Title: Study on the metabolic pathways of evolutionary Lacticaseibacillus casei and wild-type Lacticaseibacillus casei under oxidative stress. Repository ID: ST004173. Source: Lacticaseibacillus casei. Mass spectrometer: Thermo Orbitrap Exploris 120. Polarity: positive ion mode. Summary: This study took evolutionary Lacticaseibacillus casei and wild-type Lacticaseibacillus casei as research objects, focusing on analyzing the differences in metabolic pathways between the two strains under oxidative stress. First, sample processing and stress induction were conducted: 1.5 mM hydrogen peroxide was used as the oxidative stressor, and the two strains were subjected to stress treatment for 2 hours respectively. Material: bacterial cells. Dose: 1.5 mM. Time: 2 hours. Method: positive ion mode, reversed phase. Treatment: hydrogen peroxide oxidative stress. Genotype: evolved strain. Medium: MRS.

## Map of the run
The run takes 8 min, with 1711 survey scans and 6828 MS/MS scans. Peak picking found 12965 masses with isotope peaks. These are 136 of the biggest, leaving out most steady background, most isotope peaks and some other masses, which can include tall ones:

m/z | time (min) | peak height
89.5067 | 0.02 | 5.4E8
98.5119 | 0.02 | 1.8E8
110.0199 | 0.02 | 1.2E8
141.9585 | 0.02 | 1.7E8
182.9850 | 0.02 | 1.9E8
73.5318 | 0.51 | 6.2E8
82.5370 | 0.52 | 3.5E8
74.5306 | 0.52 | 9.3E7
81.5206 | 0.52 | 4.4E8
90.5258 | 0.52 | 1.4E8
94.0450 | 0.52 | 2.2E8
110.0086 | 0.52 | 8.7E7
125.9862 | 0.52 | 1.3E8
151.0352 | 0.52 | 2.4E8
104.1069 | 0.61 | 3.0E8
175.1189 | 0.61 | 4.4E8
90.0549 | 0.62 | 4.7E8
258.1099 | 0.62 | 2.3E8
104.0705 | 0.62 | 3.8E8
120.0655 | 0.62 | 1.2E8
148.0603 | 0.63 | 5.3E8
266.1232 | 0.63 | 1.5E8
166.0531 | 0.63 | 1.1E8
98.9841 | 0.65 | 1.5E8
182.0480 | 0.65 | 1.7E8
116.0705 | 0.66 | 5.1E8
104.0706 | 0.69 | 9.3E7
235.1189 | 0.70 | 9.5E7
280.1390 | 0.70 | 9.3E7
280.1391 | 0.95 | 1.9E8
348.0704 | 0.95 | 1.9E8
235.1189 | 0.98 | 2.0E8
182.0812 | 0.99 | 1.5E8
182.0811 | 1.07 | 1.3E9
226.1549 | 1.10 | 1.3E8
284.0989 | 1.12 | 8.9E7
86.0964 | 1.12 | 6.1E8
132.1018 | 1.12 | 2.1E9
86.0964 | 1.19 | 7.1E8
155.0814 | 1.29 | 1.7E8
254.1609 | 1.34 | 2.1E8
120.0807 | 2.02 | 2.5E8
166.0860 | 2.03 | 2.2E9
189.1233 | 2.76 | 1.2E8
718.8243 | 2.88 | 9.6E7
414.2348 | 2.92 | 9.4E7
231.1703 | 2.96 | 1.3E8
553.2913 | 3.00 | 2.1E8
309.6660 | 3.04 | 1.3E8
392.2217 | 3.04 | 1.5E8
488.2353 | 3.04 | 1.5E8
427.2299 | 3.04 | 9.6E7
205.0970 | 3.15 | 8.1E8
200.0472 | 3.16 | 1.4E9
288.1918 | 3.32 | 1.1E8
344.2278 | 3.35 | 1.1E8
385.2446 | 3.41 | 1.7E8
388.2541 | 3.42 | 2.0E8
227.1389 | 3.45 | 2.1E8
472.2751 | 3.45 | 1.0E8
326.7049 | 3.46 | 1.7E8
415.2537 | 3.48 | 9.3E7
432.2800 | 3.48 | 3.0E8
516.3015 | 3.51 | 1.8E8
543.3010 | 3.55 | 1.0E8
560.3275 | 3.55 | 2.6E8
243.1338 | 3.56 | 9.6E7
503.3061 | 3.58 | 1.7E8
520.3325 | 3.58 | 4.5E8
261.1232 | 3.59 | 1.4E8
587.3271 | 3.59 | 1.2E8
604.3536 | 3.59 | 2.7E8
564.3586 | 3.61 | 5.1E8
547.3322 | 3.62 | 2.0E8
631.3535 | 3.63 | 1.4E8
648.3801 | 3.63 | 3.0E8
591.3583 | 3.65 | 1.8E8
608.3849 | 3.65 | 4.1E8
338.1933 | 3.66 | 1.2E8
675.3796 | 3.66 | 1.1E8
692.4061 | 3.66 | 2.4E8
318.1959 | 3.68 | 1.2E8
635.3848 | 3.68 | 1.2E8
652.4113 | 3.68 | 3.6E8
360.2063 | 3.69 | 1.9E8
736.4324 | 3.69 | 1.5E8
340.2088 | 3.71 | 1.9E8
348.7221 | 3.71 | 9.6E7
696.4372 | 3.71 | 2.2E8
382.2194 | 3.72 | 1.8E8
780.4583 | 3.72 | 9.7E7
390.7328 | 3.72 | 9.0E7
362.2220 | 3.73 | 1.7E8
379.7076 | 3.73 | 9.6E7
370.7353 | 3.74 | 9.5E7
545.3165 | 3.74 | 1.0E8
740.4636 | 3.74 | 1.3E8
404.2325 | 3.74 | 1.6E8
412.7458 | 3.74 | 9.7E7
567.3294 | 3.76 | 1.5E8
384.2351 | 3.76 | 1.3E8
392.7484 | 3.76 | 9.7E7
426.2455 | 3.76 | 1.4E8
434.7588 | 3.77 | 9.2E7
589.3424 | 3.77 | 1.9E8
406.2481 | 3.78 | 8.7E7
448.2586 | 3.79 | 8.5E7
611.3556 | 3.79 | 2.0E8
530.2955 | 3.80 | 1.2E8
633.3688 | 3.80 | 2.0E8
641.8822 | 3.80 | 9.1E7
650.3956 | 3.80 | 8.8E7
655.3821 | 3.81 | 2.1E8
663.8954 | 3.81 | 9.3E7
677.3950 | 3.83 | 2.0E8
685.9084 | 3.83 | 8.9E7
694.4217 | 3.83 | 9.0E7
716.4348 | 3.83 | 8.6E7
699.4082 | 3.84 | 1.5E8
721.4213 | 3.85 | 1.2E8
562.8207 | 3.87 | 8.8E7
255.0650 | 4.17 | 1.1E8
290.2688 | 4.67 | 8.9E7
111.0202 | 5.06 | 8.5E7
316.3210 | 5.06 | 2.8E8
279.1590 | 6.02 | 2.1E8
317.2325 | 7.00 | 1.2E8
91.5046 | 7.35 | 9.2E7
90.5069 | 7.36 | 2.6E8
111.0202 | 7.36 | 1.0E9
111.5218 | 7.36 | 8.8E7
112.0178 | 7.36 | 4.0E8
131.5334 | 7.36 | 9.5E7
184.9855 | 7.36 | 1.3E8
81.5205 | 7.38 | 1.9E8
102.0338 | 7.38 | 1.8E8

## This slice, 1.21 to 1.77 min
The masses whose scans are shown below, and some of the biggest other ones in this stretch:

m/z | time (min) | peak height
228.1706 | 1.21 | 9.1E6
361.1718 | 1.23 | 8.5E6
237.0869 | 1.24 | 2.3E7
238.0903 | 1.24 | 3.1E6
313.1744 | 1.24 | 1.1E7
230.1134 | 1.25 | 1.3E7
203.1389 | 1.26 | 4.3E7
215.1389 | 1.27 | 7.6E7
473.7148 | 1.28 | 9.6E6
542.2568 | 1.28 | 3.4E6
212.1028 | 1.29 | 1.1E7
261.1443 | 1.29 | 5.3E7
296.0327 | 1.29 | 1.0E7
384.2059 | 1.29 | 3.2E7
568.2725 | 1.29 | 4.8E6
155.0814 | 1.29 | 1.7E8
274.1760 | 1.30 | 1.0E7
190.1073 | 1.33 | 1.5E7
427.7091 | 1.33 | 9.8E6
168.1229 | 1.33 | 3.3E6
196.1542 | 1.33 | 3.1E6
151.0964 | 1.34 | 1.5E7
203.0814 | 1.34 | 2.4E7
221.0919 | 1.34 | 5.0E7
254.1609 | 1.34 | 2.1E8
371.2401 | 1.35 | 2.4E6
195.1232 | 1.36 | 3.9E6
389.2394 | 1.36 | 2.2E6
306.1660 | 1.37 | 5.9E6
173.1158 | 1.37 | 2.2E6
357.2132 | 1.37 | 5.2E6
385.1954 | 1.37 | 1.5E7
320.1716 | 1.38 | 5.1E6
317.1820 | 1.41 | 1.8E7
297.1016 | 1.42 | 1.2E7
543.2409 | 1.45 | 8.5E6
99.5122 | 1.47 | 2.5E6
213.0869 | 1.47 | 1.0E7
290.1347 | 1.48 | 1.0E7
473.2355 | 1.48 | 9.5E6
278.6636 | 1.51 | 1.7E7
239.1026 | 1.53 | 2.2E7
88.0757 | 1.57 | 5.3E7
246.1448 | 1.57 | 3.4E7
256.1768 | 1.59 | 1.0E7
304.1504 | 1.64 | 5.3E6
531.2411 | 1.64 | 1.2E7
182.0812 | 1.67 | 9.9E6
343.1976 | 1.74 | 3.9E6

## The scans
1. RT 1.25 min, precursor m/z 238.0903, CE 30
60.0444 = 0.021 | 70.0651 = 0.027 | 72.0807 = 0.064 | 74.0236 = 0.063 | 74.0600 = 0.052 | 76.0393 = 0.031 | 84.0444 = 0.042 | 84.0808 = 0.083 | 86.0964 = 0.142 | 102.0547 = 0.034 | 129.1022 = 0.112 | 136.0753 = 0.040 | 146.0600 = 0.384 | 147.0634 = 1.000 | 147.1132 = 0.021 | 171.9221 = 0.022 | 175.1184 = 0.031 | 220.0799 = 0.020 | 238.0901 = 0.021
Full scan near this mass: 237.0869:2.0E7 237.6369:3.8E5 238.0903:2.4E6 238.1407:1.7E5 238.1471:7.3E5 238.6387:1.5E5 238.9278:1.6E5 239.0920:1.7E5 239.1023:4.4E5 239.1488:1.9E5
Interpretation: Ion formula C11H13N2O4+; adduct and structure open. The selected precursor is its M+1 isotope peak.

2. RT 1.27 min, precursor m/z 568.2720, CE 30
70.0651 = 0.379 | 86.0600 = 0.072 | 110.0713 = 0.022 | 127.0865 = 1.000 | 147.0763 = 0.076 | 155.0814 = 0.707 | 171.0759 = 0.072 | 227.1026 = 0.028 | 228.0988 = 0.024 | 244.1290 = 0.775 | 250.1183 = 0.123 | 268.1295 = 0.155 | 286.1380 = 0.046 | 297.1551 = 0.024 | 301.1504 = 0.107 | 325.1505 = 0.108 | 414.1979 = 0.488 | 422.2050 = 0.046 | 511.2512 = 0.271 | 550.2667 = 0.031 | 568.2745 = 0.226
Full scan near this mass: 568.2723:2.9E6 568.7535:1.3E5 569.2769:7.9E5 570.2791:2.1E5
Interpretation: Ion C24H38N7O9+, likely [M+H]+ of C24H37N7O9; structure open. Estimated probability 0.94. Class: Polypeptides.
Peak formulas, by exact mass:
m/z 568.2745 C24H38N7O9+ (precursor)
m/z 511.2512 C22H35N6O8+ (loss of C2H3NO)
m/z 414.1979 C17H28N5O7+
m/z 325.1505 C14H21N4O5+
m/z 301.1504 C12H21N4O5+
m/z 250.1183 C12H16N3O3+
m/z 244.1290 C10H18N3O4+
m/z 171.0759 C7H11N2O3+
m/z 155.0814 C7H11N2O2+
m/z 147.0763 C5H11N2O3+
m/z 127.0865 C6H11N2O+
m/z 86.0600 C4H8NO+
m/z 70.0651 C4H8N+

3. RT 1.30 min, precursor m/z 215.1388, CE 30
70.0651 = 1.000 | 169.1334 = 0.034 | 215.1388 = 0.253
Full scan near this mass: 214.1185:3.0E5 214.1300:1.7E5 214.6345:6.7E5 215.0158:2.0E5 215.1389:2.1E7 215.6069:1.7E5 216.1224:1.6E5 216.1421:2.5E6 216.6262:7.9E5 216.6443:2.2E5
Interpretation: [M+H]+ of C10H18N2O3; probably H-Pro-Val-OH, CC(C)C(NC(=O)C1CCCN1)C(=O)O or a near isomer. Estimated probability 0.78. Class: Carboxylic acids and derivatives.
Peak formulas, by exact mass:
m/z 215.1388 C10H19N2O3+ (precursor)
m/z 70.0651 C4H8N+

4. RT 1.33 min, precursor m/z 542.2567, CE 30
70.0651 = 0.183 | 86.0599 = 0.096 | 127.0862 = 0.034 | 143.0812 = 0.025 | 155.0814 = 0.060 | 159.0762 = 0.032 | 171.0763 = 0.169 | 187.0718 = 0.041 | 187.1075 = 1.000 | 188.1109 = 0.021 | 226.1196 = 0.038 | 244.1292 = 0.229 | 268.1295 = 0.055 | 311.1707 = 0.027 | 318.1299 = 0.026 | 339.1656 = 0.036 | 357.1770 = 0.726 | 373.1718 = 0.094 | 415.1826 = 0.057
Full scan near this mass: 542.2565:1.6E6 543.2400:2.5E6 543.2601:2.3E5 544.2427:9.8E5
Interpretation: Tentative composition C22H36N7O9+. This spectrum alone may not be enough to confirm it. Estimated probability 0.83.
Peak formulas, by exact mass:
m/z 415.1826 C17H27N4O8+
m/z 373.1718 C15H25N4O7+
m/z 357.1770 C15H25N4O6+
m/z 244.1292 C10H18N3O4+
m/z 187.1075 C8H15N2O3+
m/z 171.0763 C7H11N2O3+
m/z 155.0814 C7H11N2O2+
m/z 86.0599 C4H8NO+
m/z 70.0651 C4H8N+

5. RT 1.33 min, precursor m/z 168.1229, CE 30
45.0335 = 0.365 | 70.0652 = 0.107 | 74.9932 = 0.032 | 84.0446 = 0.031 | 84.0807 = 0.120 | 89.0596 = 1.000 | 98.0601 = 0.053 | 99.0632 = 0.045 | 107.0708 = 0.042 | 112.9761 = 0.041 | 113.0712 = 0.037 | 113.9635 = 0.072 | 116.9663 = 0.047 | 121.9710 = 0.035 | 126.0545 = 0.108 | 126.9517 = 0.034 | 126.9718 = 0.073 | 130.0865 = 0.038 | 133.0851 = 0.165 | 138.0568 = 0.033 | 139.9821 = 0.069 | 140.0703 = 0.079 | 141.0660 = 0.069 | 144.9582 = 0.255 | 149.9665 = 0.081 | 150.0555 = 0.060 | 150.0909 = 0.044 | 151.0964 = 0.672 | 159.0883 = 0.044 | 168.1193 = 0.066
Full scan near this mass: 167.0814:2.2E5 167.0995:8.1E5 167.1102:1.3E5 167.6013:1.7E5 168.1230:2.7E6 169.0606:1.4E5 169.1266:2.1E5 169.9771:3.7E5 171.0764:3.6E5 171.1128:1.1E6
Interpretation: [M+NH4]+ of C6H14O4, probably Triethylene glycol, OCCOCCOCCO. Estimated probability 0.75. Class: Organooxygen compounds.
Peak formulas, by exact mass:
m/z 151.0964 C6H15O4+ (loss of NH3)
m/z 133.0851 C6H13O3+ (loss of H2O + NH3)
m/z 107.0708 C4H11O3+ (piece *OCCOCCO)
m/z 89.0596 C4H9O2+ (piece *CCOCCO)
m/z 45.0335 C2H5O+
Structure candidates for C6H14O4 [M+NH4]+, most likely first:
Triethylene glycol, OCCOCCOCCO (75%)
other (25%)

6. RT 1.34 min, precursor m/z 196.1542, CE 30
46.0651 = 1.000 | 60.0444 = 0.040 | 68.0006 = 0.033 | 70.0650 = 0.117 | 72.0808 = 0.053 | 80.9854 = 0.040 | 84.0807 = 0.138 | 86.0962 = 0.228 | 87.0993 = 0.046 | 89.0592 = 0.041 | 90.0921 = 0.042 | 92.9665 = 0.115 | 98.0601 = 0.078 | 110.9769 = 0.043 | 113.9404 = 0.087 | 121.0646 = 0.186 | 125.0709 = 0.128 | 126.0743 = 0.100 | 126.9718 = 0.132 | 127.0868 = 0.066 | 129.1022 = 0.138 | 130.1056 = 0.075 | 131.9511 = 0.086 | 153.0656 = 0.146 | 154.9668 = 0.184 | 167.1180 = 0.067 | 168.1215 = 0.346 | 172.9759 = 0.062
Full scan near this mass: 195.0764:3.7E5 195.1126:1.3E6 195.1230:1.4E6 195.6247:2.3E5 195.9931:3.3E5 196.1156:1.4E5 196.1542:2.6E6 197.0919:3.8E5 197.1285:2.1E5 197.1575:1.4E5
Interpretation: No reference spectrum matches. Formula: undetermined. Fragments with one fitting formula: 46.0651 C2H8N+.

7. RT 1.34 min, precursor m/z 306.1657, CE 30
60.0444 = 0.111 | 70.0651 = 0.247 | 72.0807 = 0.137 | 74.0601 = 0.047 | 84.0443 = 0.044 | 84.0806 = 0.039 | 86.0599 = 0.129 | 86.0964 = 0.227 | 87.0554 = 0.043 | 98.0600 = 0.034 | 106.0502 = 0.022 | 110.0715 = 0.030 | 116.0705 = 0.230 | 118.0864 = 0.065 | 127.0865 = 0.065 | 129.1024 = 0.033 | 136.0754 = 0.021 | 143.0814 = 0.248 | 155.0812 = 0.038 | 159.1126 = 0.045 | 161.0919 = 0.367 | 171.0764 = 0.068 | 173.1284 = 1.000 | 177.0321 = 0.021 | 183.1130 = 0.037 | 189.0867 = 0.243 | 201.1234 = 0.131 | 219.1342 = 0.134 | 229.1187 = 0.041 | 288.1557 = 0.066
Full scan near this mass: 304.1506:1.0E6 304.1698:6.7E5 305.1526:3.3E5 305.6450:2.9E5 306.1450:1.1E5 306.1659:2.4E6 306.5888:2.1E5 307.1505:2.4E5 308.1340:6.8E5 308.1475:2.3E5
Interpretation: Tentatively Ser-Thr-Val, CC(C)C(NC(=O)C(NC(=O)C(N)CO)C(C)O)C(=O)O or a related isomer (C12H23N3O6, [M+H]+). Estimated probability 0.52.
Peak formulas, by exact mass:
m/z 288.1557 C12H22N3O5+ (loss of H2O)
m/z 229.1187 C10H17N2O4+ (loss of C2H7NO2)
m/z 219.1342 C9H19N2O4+ (loss of C3H5NO2)
m/z 201.1234 C9H17N2O3+
m/z 189.0867 C7H13N2O4+
m/z 173.1284 C8H17N2O2+
m/z 171.0764 C7H11N2O3+
m/z 161.0919 C6H13N2O3+
m/z 159.1126 C7H15N2O2+
m/z 143.0814 C6H11N2O2+
m/z 127.0865 C6H11N2O+
m/z 118.0864 C5H12NO2+
m/z 116.0705 C5H10NO2+
m/z 87.0554 C3H7N2O+
m/z 86.0964 C5H12N+
m/z 86.0599 C4H8NO+
m/z 84.0443 C4H6NO+
m/z 74.0601 C3H8NO+
m/z 72.0807 C4H10N+
m/z 70.0651 C4H8N+
m/z 60.0444 C2H6NO+
Structure candidates for C12H23N3O6 [M+H]+, most likely first:
Ser-Thr-Val, CC(C)C(NC(=O)C(NC(=O)C(N)CO)C(C)O)C(=O)O (36%)
other (64%)

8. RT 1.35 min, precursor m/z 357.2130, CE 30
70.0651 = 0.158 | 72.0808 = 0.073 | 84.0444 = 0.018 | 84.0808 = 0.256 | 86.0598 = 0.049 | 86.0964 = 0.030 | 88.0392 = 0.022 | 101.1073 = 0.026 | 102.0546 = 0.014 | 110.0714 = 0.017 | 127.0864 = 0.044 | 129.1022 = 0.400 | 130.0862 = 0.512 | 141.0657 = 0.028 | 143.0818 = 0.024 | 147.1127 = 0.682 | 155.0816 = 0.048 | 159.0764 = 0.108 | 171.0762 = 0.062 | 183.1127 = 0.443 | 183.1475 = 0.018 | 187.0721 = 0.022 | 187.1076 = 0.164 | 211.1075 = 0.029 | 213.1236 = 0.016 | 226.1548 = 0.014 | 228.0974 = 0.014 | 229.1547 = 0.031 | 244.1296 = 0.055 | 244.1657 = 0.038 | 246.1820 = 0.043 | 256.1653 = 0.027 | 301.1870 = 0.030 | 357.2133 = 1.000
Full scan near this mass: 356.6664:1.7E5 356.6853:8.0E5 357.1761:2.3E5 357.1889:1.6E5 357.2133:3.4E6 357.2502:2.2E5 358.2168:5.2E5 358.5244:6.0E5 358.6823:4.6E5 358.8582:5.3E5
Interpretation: Ion formula C16H29N4O5+; adduct and structure open. Estimated probability 0.99.
Peak formulas, by exact mass:
m/z 357.2133 C16H29N4O5+ (precursor)
m/z 301.1870 C13H25N4O4+ (loss of C3H4O)
m/z 256.1653 C12H22N3O3+
m/z 246.1820 C11H24N3O3+
m/z 244.1657 C11H22N3O3+
m/z 244.1296 C10H18N3O4+
m/z 229.1547 C11H21N2O3+
m/z 211.1075 C10H15N2O3+
m/z 187.1076 C8H15N2O3+
m/z 183.1127 C9H15N2O2+
m/z 171.0762 C7H11N2O3+
m/z 159.0764 C6H11N2O3+
m/z 155.0816 C7H11N2O2+
m/z 147.1127 C6H15N2O2+
m/z 141.0657 C6H9N2O2+
m/z 130.0862 C6H12NO2+
m/z 129.1022 C6H13N2O+
m/z 127.0864 C6H11N2O+
m/z 86.0964 C5H12N+
m/z 86.0598 C4H8NO+
m/z 84.0808 C5H10N+
m/z 72.0808 C4H10N+
m/z 70.0651 C4H8N+
Structure candidates for C16H28N4O5 [M+H]+, most likely first:
PyroGlu-Val-Lys, CC(C)C(NC(=O)C1CCC(=O)N1)C(=O)NC(CCCCN)C(=O)O (14%)
other (86%)

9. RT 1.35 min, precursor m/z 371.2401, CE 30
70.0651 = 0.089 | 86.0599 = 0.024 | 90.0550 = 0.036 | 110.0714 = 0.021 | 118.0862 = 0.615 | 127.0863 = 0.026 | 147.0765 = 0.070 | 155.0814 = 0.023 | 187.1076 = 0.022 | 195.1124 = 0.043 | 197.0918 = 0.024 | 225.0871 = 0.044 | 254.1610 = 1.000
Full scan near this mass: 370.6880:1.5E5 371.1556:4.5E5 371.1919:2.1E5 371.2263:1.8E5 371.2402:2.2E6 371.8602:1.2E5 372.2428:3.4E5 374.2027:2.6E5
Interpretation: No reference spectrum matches. Formula candidates: C16H31N6O4+ 0.54. The first would be C16H30N6O4 as [M+H]+. Assuming C16H31N6O4+: assigned ions: 254.1610 C11H20N5O2+, 225.0871 C10H13N2O4+, 195.1124 C10H15N2O2+, 147.0765 C5H11N2O3+, 118.0862 C5H12NO2+, 70.0651 C4H8N+.

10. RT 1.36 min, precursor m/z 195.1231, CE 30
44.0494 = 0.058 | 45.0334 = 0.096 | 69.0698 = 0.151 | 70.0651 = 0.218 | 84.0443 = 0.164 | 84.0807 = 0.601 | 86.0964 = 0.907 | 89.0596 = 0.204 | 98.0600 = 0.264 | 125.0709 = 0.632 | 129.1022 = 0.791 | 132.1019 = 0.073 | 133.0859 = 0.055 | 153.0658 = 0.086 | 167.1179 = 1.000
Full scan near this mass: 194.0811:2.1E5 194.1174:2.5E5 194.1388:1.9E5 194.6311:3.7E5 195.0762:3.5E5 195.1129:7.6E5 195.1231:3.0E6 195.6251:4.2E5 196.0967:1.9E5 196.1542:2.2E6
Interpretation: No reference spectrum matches. Formula: undetermined. Fragments with one fitting formula: 167.1179 C9H15N2O+, 133.0859 C6H13O3+, 132.1019 C6H14NO2+, 129.1022 C6H13N2O+, 125.0709 C6H9N2O+, 98.0600 C5H8NO+, 89.0596 C4H9O2+, 86.0964 C5H12N+, 84.0807 C5H10N+, 84.0443 C4H6NO+, 70.0651 C4H8N+, 45.0334 C2H5O+, 44.0494 C2H6N+.

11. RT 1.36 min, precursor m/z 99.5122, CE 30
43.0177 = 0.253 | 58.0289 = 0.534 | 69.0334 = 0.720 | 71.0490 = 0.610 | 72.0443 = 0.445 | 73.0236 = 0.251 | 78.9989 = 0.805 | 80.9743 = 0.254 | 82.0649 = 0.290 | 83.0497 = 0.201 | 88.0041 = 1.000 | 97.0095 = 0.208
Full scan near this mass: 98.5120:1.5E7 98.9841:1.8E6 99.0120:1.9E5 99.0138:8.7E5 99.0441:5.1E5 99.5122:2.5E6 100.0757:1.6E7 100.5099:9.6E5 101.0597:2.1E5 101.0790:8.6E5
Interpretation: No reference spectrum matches. Formula: undetermined. The spectrum may be mixed.

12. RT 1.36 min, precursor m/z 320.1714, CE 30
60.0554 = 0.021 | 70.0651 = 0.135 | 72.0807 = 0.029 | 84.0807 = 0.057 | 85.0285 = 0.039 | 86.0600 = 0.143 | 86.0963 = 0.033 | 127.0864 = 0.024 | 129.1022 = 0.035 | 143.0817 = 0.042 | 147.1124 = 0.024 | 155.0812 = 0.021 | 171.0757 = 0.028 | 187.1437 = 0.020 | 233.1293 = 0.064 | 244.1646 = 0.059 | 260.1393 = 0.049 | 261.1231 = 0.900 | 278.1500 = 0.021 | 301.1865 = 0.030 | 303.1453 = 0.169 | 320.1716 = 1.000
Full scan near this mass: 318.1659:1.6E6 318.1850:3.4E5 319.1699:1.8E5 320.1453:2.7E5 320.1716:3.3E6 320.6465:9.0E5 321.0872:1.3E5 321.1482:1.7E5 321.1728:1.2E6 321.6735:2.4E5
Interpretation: [M+H]+ of C15H21N5O3; probably N=C(N)NCCCC1NC(=O)C(Cc2ccc(O)cc2)NC1=O or a near isomer. Estimated probability 0.73.
Peak formulas, by exact mass:
m/z 320.1716 C15H22N5O3+ (precursor)
m/z 303.1453 C15H19N4O3+ (loss of NH3)
m/z 261.1231 C14H17N2O3+ (loss of CH5N3)
m/z 260.1393 C14H18N3O2+ (loss of CH4N2O)
m/z 233.1293 C13H17N2O2+ (loss of C2H5N3O)
m/z 143.0817 C6H11N2O2+
m/z 86.0600 C4H8NO+
m/z 85.0285 C4H5O2+
m/z 84.0807 C5H10N+
m/z 70.0651 C4H8N+

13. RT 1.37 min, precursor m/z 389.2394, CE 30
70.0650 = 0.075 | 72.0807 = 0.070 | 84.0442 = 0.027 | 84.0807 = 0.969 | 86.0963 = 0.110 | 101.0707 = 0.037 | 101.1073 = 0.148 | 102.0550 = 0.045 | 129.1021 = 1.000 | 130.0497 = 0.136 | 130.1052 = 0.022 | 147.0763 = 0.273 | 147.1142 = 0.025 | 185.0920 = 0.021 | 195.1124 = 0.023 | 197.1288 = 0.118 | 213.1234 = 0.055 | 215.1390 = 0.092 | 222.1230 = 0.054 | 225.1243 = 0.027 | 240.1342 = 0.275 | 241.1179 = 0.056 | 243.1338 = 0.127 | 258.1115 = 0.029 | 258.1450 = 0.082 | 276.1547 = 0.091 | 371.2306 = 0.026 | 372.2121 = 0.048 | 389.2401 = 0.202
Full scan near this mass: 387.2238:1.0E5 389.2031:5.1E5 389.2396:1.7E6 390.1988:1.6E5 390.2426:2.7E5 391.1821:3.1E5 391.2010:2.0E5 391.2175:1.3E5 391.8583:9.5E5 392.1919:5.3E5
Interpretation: Ion C17H33N4O6+, likely [M+H]+ of C17H32N4O6; structure open. Estimated probability 0.99.
Peak formulas, by exact mass:
m/z 389.2401 C17H33N4O6+ (precursor)
m/z 372.2121 C17H30N3O6+ (loss of NH3)
m/z 276.1547 C11H22N3O5+
m/z 258.1450 C11H20N3O4+
m/z 243.1338 C11H19N2O4+
m/z 241.1179 C11H17N2O4+
m/z 240.1342 C11H18N3O3+
m/z 215.1390 C10H19N2O3+
m/z 213.1234 C10H17N2O3+
m/z 197.1288 C10H17N2O2+
m/z 147.0763 C5H11N2O3+
m/z 130.0497 C5H8NO3+
m/z 129.1021 C6H13N2O+
m/z 102.0550 C4H8NO2+
m/z 101.1073 C5H13N2+
m/z 86.0963 C5H12N+
m/z 84.0807 C5H10N+
m/z 72.0807 C4H10N+
m/z 70.0650 C4H8N+
Structure candidates for C17H32N4O6 [M+H]+, most likely first:
Lys-Glu-Ile, CCC(C)C(NC(=O)C(CCC(=O)O)NC(=O)C(N)CCCCN)C(=O)O (8%)
Lys-Glu-Leu, CC(C)CC(NC(=O)C(CCC(=O)O)NC(=O)C(N)CCCCN)C(=O)O (8%)
other (84%)

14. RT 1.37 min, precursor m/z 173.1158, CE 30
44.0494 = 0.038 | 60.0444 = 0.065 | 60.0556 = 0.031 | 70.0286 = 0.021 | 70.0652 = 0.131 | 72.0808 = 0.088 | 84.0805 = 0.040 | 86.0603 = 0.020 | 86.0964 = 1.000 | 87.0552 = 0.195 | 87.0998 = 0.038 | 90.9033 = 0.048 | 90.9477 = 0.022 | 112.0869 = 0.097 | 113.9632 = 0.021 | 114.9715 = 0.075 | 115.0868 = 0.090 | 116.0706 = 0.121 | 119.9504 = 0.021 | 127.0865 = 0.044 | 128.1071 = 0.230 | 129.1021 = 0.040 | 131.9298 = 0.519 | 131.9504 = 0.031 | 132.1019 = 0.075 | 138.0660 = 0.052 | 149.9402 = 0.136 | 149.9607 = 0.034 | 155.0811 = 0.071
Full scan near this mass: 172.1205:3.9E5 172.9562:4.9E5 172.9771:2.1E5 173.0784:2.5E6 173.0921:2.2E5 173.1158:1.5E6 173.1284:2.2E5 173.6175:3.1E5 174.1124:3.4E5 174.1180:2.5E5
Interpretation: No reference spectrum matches. Formula: undetermined. Fragments with one fitting formula: 132.1019 C6H14NO2+, 128.1071 C7H14NO+, 116.0706 C5H10NO2+, 115.0868 C5H11N2O+, 112.0869 C5H10N3+. The spectrum may be mixed.

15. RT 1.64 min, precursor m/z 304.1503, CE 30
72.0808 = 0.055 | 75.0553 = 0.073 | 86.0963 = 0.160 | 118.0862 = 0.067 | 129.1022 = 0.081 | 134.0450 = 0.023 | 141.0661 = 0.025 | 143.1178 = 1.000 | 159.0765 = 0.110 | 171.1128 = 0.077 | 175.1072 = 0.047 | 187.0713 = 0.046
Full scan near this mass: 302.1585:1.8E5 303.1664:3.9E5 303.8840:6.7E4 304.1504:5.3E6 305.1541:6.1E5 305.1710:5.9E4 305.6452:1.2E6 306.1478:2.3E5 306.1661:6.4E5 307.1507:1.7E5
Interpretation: Ion C12H22N3O6+, likely [M+H]+ of C12H21N3O6; structure open. Estimated probability 0.99.
Peak formulas, by exact mass:
m/z 187.0713 C7H11N2O4+
m/z 175.1072 C7H15N2O3+
m/z 171.1128 C8H15N2O2+
m/z 159.0765 C6H11N2O3+
m/z 143.1178 C7H15N2O+
m/z 129.1022 C6H13N2O+
m/z 118.0862 C5H12NO2+
m/z 86.0963 C5H12N+
m/z 75.0553 C2H7N2O+
m/z 72.0808 C4H10N+
Structure candidates for C12H21N3O6 [M+H]+, most likely first:
Gly-Ile-Asp, CCC(C)C(NC(=O)CN)C(=O)NC(CC(=O)O)C(=O)O (9%)
Gly-Leu-Asp, CC(C)CC(NC(=O)CN)C(=O)NC(CC(=O)O)C(=O)O (4%)
other (87%)

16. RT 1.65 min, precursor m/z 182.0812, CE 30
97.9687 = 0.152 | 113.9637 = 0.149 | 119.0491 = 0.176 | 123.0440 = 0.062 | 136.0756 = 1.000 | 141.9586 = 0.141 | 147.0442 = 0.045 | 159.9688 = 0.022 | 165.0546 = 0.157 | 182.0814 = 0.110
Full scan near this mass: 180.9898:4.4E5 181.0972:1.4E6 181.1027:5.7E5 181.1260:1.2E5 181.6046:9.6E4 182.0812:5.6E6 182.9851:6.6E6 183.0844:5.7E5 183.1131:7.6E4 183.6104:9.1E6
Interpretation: [M+H]+, C9H11NO3, NC(Cc1ccc(O)cc1)C(=O)O, Tyrosine [level 2] Ambiguous: o-Tyrosine (NC(Cc1ccccc1O)C(=O)O) fits too. Belongs to Organic acids and derivatives > Carboxylic acids and derivatives.
Peak formulas, by exact mass:
m/z 182.0814 C9H12NO3+ (precursor)
m/z 165.0546 C9H9O3+ (loss of NH3)
m/z 147.0442 C9H7O2+ (loss of H2O + NH3)
m/z 136.0756 C8H10NO+ (loss of CH2O2)
m/z 123.0440 C7H7O2+ (loss of C2H5NO)
m/z 119.0491 C8H7O+ (loss of CH5NO2)

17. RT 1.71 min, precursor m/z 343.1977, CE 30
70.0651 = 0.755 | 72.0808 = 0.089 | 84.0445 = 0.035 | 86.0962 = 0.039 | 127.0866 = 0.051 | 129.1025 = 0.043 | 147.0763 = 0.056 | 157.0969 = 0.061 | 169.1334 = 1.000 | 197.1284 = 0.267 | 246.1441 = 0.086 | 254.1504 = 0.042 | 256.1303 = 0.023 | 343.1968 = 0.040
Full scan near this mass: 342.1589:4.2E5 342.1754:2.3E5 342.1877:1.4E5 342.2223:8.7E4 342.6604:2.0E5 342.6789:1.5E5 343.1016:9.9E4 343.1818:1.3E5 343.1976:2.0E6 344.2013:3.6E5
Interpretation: Ion C15H27N4O5+, likely [M+H]+ of C15H26N4O5; structure open. Estimated probability 1.00. Class: Polypeptides.
Peak formulas, by exact mass:
m/z 343.1968 C15H27N4O5+ (precursor)
m/z 254.1504 C12H20N3O3+ (loss of C3H7NO2)
m/z 246.1441 C10H20N3O4+ (loss of C5H7NO)
m/z 197.1284 C10H17N2O2+
m/z 169.1334 C9H17N2O+
m/z 157.0969 C7H13N2O2+
m/z 147.0763 C5H11N2O3+
m/z 129.1025 C6H13N2O+
m/z 127.0866 C6H11N2O+
m/z 72.0808 C4H10N+
m/z 70.0651 C4H8N+
Structure candidates for C15H26N4O5 [M+H]+, most likely first:
CC(NC(=O)CNC(=O)C(NC(=O)C1CCCN1)C(C)C)C(=O)O (in silico) (19%)
other (81%)

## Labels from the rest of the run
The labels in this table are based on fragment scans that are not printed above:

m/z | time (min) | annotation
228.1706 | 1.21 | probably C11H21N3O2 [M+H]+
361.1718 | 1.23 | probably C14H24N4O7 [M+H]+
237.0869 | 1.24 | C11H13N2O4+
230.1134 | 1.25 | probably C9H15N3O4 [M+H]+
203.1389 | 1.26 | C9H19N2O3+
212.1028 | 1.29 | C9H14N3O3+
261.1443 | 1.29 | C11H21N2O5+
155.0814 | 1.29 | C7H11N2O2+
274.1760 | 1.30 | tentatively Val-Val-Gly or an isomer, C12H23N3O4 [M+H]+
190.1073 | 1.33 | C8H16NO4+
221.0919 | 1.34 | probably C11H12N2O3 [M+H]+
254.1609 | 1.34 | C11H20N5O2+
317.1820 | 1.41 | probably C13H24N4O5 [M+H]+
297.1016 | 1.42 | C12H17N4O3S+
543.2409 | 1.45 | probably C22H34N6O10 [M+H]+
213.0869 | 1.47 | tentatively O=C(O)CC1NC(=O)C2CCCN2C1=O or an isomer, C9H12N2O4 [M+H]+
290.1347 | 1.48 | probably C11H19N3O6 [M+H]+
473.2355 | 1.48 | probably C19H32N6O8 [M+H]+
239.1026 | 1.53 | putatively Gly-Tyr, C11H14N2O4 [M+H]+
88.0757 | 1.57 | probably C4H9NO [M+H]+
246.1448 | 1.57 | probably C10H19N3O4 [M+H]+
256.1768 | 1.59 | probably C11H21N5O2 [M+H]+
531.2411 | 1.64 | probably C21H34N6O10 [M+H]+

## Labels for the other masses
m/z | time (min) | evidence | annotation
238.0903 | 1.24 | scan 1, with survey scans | probably an isotope peak of 237.0869
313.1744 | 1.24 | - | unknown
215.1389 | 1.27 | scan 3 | likely H-Pro-Val-OH or an isomer, C10H18N2O3 [M+H]+
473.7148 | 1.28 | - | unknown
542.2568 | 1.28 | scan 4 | tentatively C22H36N7O9+
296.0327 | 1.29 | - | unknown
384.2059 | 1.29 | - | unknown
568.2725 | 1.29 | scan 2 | probably C24H37N7O9 [M+H]+
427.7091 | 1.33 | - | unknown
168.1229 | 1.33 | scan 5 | likely Triethylene glycol, C6H14O4 [M+NH4]+, usually a lab contaminant
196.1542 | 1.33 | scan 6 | unknown
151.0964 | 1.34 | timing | probably [M+H]+ of the molecule that gives 168.1229 (likely Triethylene glycol), usually a lab contaminant
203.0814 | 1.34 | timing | probably [M+H-H2O]+ of the molecule that gives 221.0919 (C11H12N2O3)
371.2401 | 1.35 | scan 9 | unknown
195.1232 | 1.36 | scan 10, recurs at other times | unknown (perhaps background, or a peak's tail)
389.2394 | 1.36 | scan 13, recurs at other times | probably C17H32N4O6 [M+H]+ (perhaps background, or a peak's tail)
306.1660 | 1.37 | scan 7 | tentatively Ser-Thr-Val or an isomer, C12H23N3O6 [M+H]+
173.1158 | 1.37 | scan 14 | unknown
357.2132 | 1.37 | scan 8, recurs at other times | C16H29N4O5+ (perhaps background, or a peak's tail)
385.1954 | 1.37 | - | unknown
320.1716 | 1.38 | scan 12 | likely N=C(N)NCCCC1NC(=O)C(Cc2ccc(O)cc2)NC1=O or an isomer, C15H21N5O3 [M+H]+
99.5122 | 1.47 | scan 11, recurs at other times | unknown (perhaps background, or a peak's tail)
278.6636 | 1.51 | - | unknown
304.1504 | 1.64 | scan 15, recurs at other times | probably C12H21N3O6 [M+H]+ (perhaps background, or a peak's tail)
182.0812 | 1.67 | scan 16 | putatively Tyrosine or an isomer, C9H11NO3 [M+H]+
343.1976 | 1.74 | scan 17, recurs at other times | probably C15H26N4O5 [M+H]+ (perhaps background, or a peak's tail)

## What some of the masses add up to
- At 1.33 min, 2 masses probably come from one molecule, likely Triethylene glycol (C6H14O4), usually a lab contaminant: 168.1229 [M+NH4]+ and 151.0964 [M+H]+.
- At 1.34 min, 2 masses probably come from one molecule, C11H12N2O3: 221.0919 [M+H]+ and 203.0814 [M+H-H2O]+.